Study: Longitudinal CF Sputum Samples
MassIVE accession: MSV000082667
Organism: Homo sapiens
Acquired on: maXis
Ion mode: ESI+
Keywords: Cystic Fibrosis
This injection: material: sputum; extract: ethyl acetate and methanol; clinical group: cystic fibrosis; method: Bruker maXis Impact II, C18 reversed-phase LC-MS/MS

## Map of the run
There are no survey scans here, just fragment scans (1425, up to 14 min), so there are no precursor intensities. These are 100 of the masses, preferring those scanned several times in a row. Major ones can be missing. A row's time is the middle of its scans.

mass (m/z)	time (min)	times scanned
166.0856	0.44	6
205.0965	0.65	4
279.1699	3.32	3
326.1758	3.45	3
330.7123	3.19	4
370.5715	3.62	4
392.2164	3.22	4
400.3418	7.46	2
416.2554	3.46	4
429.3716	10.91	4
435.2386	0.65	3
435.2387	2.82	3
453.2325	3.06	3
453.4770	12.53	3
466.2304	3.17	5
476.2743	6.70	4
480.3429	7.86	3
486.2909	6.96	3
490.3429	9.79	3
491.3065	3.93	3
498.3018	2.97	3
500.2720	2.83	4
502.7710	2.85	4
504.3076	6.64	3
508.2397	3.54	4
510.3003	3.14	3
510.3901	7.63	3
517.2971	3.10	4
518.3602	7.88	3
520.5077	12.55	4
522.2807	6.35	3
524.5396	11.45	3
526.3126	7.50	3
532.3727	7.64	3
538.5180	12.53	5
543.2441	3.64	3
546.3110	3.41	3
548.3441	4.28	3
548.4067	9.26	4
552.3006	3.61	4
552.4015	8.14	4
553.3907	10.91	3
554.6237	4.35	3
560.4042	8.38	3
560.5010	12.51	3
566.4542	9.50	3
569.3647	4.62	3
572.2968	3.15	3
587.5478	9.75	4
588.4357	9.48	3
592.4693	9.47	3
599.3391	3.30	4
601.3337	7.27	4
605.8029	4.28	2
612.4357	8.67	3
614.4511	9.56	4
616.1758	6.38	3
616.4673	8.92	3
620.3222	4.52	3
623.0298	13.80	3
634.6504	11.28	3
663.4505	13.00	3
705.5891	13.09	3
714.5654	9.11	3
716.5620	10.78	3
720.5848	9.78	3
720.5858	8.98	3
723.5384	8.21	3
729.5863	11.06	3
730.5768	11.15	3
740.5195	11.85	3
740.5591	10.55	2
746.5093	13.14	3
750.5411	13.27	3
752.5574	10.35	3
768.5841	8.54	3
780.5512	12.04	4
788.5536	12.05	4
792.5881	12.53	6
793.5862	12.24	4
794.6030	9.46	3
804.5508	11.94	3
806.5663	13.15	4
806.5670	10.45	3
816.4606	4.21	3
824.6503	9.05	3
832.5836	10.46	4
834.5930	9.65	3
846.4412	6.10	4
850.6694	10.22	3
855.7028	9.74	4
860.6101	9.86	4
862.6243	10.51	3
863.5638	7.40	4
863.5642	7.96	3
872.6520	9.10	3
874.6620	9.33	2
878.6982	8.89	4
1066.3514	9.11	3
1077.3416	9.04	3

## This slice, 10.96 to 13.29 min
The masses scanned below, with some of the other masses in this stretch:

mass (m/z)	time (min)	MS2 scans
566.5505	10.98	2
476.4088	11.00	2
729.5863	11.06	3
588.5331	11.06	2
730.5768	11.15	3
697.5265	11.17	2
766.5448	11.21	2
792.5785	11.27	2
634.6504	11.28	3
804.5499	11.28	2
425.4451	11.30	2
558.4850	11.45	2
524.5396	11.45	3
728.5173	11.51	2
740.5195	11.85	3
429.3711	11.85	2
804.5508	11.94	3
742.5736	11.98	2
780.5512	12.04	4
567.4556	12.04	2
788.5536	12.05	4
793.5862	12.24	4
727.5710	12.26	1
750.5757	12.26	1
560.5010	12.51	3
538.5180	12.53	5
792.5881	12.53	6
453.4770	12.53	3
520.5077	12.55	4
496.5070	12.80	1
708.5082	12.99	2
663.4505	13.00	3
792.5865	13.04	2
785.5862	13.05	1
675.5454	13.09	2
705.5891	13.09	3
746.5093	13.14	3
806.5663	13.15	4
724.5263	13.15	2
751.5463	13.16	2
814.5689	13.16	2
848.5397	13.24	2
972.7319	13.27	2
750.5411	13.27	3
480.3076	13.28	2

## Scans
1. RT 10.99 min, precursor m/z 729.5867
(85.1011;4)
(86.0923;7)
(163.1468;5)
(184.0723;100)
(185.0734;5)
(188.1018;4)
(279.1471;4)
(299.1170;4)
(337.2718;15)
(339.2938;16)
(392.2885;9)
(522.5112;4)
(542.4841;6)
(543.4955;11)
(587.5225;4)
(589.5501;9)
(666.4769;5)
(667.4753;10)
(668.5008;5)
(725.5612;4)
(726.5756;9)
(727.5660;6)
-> Lipid: SM 36:2;O2 (C41H81N2O6P, [M+H]+).
Assigned peaks: 163.1468 C12H19+ | 337.2718 C21H37O3+ | 392.2885 C20H43NO4P+

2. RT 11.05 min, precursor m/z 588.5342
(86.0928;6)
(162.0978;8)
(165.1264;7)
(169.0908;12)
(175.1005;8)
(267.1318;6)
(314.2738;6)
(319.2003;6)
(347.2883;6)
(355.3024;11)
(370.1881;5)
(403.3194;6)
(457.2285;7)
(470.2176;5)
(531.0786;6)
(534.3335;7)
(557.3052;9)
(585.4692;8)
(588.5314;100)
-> Ion formula probably C36H71NNaO3+. This ion alone may not settle the call.

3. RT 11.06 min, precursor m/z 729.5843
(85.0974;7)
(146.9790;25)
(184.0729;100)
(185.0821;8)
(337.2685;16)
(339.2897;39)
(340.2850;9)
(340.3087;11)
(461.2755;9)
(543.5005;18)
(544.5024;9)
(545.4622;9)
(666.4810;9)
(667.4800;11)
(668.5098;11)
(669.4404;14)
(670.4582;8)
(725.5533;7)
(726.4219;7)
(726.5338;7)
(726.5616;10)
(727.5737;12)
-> Likely the lipid SM 36:2;O2 (C41H81N2O6P, [M+H]+). A better scan would help confirm this.
Assigned peaks: 461.2755 C22H42N2O6P+ | 668.5098 C39H73O6P+•

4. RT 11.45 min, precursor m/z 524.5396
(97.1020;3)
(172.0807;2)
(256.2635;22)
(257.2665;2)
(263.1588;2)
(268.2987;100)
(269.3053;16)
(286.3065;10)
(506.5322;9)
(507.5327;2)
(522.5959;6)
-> Likely formula C34H69NO2 ([M+H]+, ion C34H70NO2+).
Assigned peaks: 268.2987 C18H38N+

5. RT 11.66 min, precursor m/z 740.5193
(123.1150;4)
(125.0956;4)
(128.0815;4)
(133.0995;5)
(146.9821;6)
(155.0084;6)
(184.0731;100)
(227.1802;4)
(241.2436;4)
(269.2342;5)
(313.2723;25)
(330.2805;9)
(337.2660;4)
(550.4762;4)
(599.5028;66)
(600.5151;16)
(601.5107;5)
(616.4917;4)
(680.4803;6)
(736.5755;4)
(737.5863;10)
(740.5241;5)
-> Composition C41H75NO8P+; not identified further. Class: Glycerophospholipids.
Assigned peaks: 123.1150 C9H15+ | 133.0995 C10H13+ | 155.0084 C3H8O5P+ | 313.2723 C19H37O3+ | 599.5028 C39H67O4+ | 616.4917 C38H66NO5+ | 740.5241 C41H75NO8P+ precursor

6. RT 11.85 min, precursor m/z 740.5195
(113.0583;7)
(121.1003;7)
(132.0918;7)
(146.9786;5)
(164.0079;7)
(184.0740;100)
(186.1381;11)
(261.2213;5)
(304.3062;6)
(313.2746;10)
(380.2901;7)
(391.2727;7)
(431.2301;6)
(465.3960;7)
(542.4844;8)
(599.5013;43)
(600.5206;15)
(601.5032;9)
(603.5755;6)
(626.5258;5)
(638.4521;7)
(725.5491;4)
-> Composition C41H75NO8P+; not identified further. Class: Glycerophospholipids.
Assigned peaks: 113.0583 C6H9O2+ | 121.1003 C9H13+ | 186.1381 C14H18+• | 599.5013 C39H67O4+ | 626.5258 C37H73NO4P+ | 638.4521 C36H65NO6P+

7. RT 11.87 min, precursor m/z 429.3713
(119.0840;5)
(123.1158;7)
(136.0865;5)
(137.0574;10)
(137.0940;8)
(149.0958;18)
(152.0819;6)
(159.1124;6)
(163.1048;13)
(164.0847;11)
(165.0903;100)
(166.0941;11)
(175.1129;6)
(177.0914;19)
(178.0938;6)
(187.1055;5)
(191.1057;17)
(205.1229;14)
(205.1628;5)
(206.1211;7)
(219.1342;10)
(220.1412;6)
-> Composition C29H49O2+; not identified further.
Assigned peaks: 119.0840 C9H11+ | 123.1158 C9H15+ | 149.0958 C10H13O+ | 165.0903 C10H13O2+ | 191.1057 C12H15O2+

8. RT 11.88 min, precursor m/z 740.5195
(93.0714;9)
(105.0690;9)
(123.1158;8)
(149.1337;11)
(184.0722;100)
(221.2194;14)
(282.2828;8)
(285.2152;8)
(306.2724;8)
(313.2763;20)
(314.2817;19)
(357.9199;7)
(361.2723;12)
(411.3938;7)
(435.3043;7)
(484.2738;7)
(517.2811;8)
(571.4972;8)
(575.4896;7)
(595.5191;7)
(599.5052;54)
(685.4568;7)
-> Composition C41H75NO8P+; not identified further. Class: Glycerophospholipids.
Assigned peaks: 105.0690 C8H9+ | 123.1158 C9H15+ | 314.2817 C22H36N+ | 361.2723 C23H37O3+ | 411.3938 C30H51+ | 595.5191 C37H72O3P+

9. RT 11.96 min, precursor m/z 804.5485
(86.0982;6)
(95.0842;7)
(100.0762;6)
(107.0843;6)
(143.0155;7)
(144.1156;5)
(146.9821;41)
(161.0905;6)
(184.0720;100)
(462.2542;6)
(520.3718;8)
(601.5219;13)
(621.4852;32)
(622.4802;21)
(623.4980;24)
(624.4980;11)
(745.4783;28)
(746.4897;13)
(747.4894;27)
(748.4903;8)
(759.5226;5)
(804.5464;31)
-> Likely formula C46H78NO8P ([M+H]+, ion C46H79NO8P+). Class: Glycerophospholipids.
Assigned peaks: 95.0842 C7H11+ | 107.0843 C8H11+ | 621.4852 C41H65O4+ | 745.4783 C43H70O8P+ | 747.4894 C43H72O8P+ | 759.5226 C45H76O7P+ | 804.5464 C46H79NO8P+ precursor

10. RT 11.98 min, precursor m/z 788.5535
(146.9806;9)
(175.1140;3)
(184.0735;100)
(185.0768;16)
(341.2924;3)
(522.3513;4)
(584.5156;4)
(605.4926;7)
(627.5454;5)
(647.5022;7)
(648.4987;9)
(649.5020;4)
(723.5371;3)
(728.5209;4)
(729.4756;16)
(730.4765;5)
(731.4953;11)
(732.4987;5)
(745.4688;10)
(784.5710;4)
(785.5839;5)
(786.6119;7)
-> Composition C44H80NNaO7P+; not identified further. Class: Glycerophospholipids. This ion alone may not settle the call.
Assigned peaks: 146.9806 C2H5NaO4P+ | 605.4926 C41H65O3+ | 647.5022 C43H67O4+ | 729.4756 C41H71NaO7P+ | 731.4953 C41H73NaO7P+

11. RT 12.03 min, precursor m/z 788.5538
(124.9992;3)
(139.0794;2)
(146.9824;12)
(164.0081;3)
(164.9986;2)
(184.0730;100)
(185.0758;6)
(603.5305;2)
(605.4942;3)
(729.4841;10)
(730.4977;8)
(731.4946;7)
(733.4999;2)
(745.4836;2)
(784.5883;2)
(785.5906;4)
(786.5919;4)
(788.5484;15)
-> Composition C44H80NNaO7P+; not identified further. Class: Glycerophospholipids. This ion alone may not settle the call.
Assigned peaks: 146.9824 C4H4O4P+ | 731.4946 C41H73NaO7P+ | 788.5484 C44H80NNaO7P+ precursor

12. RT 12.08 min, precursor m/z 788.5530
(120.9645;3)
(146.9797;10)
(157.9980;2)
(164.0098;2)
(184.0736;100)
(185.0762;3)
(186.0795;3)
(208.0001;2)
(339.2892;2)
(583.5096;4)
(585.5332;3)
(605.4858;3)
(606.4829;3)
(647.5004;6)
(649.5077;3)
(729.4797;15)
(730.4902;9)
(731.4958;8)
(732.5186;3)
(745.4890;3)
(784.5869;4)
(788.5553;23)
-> Ion formula probably C44H80NNaO7P+. Class: Glycerophospholipids.
Assigned peaks: 729.4797 C41H71NaO7P+ | 731.4958 C41H73NaO7P+ | 788.5553 C44H80NNaO7P+ precursor

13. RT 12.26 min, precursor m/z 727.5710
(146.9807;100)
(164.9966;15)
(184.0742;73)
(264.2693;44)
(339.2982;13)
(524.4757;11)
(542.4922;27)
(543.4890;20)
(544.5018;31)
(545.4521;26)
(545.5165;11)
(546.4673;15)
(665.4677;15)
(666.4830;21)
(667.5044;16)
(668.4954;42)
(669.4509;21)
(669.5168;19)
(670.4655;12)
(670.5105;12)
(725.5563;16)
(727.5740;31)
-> Mass differences fit C3H9N to 668.4954.

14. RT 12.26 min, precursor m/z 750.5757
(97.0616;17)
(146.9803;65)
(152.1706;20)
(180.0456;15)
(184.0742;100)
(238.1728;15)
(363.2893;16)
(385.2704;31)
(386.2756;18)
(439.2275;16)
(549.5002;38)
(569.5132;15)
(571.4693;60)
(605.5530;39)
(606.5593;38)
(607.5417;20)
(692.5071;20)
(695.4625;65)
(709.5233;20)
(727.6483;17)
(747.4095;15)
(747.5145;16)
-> A weak lead: PC O-36:4, C44H82NO7P, [M+H-H2O]+.

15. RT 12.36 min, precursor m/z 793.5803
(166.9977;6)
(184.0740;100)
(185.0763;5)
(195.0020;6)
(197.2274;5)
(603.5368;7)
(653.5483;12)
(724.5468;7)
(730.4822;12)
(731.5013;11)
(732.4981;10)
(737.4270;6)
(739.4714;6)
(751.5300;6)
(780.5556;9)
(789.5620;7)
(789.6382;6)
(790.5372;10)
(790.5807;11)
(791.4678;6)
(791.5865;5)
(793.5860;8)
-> Ion formula probably C45H82N2O7P+. This ion alone may not settle the call.
Assigned peaks: 751.5300 C42H76N2O7P+ | 793.5860 C45H82N2O7P+ precursor

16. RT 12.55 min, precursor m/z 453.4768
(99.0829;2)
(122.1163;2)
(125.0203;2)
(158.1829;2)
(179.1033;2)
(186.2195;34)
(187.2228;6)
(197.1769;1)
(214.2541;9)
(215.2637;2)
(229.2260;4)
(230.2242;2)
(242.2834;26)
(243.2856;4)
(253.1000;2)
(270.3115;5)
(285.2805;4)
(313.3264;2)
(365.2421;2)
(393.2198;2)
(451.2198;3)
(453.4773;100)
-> Ion formula probably C29H61N2O+. A better scan would help confirm this.
Assigned peaks: 186.2195 C12H28N+ | 229.2260 C13H29N2O+ | 242.2834 C16H36N+ | 453.4773 C29H61N2O+ precursor

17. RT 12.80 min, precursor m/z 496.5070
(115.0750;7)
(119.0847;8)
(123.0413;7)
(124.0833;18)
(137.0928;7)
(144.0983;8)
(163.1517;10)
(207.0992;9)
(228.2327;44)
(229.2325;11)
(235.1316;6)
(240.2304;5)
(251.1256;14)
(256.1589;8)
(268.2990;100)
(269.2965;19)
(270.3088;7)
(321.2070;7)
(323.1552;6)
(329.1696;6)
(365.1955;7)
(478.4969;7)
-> Ion formula probably C32H66NO2+.

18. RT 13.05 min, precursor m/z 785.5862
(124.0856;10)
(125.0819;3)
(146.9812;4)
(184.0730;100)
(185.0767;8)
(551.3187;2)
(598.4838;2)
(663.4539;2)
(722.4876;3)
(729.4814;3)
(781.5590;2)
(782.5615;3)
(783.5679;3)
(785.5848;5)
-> A weak lead: PC 36:3, C44H82NO8P, [M+H]+. The selected precursor is its M+1 isotope peak.

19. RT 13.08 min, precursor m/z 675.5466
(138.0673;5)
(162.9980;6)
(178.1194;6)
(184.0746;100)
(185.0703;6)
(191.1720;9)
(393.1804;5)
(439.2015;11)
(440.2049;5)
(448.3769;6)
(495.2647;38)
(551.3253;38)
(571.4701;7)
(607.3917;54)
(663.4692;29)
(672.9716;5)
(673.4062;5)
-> Likely formula C37H75N2O6P ([M+H]+, ion C37H76N2O6P+). Some main peaks are unassigned, so the spectrum may be mixed.

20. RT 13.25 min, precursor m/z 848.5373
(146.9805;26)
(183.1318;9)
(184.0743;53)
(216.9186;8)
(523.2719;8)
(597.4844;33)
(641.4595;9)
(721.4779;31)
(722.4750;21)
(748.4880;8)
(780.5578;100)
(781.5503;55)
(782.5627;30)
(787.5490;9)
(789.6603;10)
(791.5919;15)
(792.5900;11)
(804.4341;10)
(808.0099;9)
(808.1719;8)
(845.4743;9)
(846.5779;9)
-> Ion formula probably C45H80NNaO10P+. This ion alone may not settle the call.

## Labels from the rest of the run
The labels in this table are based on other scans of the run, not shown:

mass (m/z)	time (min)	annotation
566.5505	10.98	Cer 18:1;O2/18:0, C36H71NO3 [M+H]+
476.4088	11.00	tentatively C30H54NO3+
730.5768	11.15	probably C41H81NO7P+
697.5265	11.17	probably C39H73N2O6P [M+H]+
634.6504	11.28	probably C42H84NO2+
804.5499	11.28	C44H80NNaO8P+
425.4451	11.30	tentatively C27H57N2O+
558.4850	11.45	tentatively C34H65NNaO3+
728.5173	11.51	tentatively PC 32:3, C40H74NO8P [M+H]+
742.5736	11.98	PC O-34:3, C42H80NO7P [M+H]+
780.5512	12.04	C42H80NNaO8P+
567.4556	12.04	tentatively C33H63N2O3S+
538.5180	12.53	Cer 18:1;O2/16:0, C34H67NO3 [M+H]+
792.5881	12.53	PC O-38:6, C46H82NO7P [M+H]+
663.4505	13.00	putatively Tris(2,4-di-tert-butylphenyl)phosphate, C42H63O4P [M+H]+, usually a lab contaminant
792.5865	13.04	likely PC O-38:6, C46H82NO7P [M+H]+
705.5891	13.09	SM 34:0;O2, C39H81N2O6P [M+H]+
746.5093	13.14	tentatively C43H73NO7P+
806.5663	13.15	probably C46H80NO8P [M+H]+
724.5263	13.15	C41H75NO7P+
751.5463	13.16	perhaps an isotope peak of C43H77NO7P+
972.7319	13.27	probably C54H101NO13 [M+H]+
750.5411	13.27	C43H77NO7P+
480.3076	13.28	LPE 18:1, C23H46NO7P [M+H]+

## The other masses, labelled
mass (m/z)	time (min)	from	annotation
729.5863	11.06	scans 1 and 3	SM 36:2;O2, C41H81N2O6P [M+H]+
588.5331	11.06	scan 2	tentatively C36H71NNaO3+
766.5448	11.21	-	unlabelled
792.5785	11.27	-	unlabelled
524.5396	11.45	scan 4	probably C34H69NO2 [M+H]+
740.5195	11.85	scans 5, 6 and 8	C41H75NO8P+
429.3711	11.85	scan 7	C29H49O2+
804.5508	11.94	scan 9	probably C46H78NO8P [M+H]+
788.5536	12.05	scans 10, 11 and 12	probably C44H80NNaO7P+
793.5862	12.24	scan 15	tentatively C45H82N2O7P+
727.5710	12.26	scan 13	unlabelled
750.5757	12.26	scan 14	tentatively PC O-36:4, C44H82NO7P [M+H-H2O]+
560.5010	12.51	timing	probably [M+Na]+ of the molecule that gives 538.5180 (Cer 18:1;O2/16:0)
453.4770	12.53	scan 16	tentatively C29H61N2O+
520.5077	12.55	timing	probably [M+H-H2O]+ of the molecule that gives 538.5180 (Cer 18:1;O2/16:0)
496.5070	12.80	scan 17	tentatively C32H66NO2+
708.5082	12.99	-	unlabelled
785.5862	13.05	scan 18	perhaps an isotope peak of C44H83NO8P+
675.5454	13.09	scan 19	probably C37H75N2O6P [M+H]+ (the spectrum may be mixed)
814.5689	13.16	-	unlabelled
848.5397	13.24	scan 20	tentatively C45H80NNaO10P+

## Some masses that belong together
- At 12.53 min, 3 masses probably come from one molecule, Cer 18:1;O2/16:0 (C34H67NO3): 538.5180 [M+H]+, 560.5010 [M+Na]+ and 520.5077 [M+H-H2O]+.